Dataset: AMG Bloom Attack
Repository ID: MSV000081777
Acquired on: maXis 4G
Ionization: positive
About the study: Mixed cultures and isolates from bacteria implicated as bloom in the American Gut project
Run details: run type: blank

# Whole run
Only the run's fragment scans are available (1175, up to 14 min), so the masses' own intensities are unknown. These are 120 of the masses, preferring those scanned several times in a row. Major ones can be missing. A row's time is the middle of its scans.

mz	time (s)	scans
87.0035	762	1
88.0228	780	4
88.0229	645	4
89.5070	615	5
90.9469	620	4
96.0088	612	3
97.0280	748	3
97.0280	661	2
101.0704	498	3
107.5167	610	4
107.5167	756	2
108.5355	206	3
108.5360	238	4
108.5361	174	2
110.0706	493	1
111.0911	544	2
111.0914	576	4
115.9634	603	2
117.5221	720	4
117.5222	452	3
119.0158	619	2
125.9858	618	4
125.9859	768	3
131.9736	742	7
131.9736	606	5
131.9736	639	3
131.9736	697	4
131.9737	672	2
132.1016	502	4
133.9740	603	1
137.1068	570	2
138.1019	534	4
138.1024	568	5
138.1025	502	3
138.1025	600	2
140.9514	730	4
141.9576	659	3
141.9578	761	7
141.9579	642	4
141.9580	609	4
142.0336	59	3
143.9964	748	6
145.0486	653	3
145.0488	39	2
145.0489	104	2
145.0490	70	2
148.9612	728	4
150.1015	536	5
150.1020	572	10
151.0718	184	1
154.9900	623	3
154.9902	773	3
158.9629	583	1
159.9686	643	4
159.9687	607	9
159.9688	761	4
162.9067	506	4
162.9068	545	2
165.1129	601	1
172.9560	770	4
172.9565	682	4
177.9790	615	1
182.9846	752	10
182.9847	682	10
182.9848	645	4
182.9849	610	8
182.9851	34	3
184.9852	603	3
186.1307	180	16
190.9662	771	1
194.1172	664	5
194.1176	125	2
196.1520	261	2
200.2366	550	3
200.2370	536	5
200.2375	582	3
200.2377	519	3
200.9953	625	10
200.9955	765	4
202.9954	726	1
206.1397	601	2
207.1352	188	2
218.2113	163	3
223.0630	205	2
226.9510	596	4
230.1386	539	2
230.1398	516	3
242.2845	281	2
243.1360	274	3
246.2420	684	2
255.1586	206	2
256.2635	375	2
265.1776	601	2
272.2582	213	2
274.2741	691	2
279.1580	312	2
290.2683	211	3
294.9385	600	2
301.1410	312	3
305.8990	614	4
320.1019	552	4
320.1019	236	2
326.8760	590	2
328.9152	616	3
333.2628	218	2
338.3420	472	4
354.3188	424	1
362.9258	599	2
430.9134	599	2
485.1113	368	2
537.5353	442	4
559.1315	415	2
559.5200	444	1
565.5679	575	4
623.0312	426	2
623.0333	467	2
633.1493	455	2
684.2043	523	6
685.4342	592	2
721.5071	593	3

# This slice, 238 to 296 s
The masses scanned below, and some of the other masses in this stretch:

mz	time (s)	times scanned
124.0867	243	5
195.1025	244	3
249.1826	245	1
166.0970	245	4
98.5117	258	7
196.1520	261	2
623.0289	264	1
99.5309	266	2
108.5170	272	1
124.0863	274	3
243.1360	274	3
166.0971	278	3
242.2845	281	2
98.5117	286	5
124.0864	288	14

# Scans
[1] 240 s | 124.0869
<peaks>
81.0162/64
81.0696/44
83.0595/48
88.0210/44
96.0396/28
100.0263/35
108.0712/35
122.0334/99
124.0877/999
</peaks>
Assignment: Ion formula probably C6H10N3+. This scan alone may not settle the call.

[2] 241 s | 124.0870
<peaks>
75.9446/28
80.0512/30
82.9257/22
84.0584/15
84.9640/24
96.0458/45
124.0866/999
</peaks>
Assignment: Composition C6H10N3+; not identified further. This scan alone may not settle the call.

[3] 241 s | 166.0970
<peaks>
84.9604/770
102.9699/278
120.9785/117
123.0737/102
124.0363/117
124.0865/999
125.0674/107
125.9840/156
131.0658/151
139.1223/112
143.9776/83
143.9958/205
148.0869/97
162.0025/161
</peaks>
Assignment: Losses from the precursor: C2H2O to 124.0865. Ion formula probably C8H12N3O+. This scan alone may not settle the call. Some main peaks are unassigned, so the spectrum may be mixed.

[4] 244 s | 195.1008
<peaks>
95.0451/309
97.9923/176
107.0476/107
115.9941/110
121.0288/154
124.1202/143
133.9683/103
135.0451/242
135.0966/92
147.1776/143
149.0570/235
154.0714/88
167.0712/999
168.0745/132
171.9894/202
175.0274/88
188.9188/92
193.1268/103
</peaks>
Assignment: Ion formula probably C11H15O3+.

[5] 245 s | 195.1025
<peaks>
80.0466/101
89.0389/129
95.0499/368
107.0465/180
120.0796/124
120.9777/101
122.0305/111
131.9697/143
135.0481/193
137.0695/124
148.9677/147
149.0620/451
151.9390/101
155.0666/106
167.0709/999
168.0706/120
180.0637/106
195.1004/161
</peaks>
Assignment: Losses from the precursor: C2H4 to 167.0709. Formula: undetermined. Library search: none.

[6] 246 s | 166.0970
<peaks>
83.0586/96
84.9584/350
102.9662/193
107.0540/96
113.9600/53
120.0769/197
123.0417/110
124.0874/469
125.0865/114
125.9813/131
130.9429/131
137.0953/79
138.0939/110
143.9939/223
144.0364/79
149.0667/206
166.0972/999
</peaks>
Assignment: Ion formula probably C8H12N3O+. This scan alone may not settle the call.

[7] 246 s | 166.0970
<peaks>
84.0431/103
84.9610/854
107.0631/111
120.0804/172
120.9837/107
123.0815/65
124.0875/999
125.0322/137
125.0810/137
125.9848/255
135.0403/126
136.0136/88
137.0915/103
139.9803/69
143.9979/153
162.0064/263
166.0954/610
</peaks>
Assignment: Ion formula probably C8H12N3O+. This scan alone may not settle the call. Some main peaks are unassigned, so the spectrum may be mixed.

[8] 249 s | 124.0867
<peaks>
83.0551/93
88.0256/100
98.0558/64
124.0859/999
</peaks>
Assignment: Ion formula probably C6H10N3+. This scan alone may not settle the call.

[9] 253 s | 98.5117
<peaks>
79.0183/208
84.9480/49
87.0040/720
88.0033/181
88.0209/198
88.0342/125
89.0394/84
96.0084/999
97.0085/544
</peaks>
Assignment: Formula: undetermined. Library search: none.

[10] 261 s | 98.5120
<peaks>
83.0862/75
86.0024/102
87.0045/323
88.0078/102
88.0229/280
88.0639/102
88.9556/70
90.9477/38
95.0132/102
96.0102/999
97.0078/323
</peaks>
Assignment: Formula: undetermined. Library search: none.

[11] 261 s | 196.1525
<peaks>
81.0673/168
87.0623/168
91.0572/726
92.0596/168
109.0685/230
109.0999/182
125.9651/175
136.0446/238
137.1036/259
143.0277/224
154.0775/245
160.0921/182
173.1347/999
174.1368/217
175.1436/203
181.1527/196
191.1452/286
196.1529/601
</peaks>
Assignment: Formula: undetermined. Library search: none.

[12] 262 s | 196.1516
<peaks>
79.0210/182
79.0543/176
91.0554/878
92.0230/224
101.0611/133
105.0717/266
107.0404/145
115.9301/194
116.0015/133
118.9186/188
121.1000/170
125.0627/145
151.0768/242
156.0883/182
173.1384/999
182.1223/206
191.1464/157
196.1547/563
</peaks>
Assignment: Formula: undetermined. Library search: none.

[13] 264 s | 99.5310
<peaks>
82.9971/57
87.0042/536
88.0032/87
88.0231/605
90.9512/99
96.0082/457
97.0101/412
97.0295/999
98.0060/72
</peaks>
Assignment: Formula: undetermined. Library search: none.

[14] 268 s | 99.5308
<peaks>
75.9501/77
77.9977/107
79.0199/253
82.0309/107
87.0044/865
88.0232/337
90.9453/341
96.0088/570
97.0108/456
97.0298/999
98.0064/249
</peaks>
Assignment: Formula: undetermined. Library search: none.

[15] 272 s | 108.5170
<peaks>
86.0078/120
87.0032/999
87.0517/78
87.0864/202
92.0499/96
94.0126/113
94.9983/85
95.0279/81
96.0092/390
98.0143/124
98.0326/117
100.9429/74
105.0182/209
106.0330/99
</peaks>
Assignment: Formula: undetermined. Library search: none.

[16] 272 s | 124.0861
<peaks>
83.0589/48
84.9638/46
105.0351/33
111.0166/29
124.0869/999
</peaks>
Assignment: Ion formula probably C6H10N3+. This scan alone may not settle the call.

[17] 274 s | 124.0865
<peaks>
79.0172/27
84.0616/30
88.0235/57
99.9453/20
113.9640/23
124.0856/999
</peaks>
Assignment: Ion formula probably C6H10N3+. This scan alone may not settle the call.

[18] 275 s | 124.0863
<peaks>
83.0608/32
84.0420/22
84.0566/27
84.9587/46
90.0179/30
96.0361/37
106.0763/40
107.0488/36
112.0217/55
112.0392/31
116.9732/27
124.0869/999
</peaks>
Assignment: Ion formula probably C6H10N3+. This scan alone may not settle the call.

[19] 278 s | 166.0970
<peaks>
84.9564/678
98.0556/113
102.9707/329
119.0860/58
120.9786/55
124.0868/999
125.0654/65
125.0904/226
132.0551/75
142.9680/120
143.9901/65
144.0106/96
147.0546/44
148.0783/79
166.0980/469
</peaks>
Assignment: Losses from the precursor: C2H2O to 124.0868. Ion formula probably C8H12N3O+. This scan alone may not settle the call.

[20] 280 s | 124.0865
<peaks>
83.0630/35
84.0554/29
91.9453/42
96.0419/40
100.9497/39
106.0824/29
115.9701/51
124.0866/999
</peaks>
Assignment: Composition C6H10N3+; not identified further. This scan alone may not settle the call.

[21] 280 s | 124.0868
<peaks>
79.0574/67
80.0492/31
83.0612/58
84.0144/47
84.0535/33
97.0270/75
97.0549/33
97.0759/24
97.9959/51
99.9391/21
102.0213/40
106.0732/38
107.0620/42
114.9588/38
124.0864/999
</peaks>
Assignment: Losses from the precursor: HCN to 97.0759. Ion formula probably C6H10N3+.

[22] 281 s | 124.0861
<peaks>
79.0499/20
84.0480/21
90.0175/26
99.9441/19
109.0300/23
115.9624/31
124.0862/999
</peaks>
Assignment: Ion formula probably C6H10N3+. This scan alone may not settle the call.

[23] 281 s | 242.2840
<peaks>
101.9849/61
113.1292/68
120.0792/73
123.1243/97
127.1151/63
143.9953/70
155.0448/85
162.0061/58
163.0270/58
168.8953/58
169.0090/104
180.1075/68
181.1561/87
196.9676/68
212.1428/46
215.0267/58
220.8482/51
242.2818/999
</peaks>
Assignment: Ion formula probably C16H36N+. This scan alone may not settle the call.

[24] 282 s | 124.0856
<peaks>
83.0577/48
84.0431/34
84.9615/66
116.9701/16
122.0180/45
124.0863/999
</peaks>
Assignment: Ion formula probably C6H10N3+. This scan alone may not settle the call.

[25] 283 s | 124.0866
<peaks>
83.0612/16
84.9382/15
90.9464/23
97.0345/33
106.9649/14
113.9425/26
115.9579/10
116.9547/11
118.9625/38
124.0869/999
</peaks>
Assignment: Ion formula probably C6H10N3+. This scan alone may not settle the call.

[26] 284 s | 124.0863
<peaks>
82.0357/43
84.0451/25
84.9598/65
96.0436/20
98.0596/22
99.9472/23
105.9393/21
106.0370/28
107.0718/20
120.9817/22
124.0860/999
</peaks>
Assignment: Ion formula probably C6H10N3+. This scan alone may not settle the call.

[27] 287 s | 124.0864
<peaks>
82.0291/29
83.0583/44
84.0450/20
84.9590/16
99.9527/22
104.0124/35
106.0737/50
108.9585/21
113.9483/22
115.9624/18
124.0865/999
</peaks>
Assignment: Composition C6H10N3+; not identified further. This scan alone may not settle the call.

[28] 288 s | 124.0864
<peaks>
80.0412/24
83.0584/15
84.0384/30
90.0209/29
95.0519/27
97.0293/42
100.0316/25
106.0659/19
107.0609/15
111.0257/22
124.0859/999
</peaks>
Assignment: Ion formula probably C6H10N3+. This scan alone may not settle the call.

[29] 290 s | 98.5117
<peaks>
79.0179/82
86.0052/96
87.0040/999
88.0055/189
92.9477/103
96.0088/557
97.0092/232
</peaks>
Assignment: Formula: undetermined. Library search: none.

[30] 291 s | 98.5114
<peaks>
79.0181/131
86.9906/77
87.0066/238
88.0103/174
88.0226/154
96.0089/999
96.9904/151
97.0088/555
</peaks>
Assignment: Formula: undetermined. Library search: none.

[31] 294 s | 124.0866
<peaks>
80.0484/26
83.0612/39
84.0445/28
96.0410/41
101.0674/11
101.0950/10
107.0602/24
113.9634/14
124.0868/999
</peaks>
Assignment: Losses from the precursor: NH3 to 107.0602. Ion formula probably C6H10N3+.

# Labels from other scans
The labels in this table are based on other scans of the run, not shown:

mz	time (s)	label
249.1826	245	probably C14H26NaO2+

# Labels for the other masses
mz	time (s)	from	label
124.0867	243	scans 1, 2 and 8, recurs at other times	tentatively C6H10N3+ (perhaps background, or a peak's tail)
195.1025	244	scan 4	tentatively C11H15O3+
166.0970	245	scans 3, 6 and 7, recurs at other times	tentatively C8H12N3O+ (the spectrum may be mixed) (perhaps background, or a peak's tail)
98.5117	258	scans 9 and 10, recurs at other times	unlabelled (perhaps background, or a peak's tail)
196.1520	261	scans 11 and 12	unlabelled
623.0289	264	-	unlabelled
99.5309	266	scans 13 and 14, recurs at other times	unlabelled (perhaps background, or a peak's tail)
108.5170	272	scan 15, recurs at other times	unlabelled (perhaps background, or a peak's tail)
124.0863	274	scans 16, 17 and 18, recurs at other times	tentatively C6H10N3+ (perhaps background, or a peak's tail)
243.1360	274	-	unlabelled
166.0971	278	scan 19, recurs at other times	tentatively C8H12N3O+ (perhaps background, or a peak's tail)
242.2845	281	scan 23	tentatively C16H36N+
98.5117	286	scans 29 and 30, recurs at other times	unlabelled (perhaps background, or a peak's tail)
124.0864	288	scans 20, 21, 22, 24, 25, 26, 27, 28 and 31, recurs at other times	probably C6H10N3+ (perhaps background, or a peak's tail)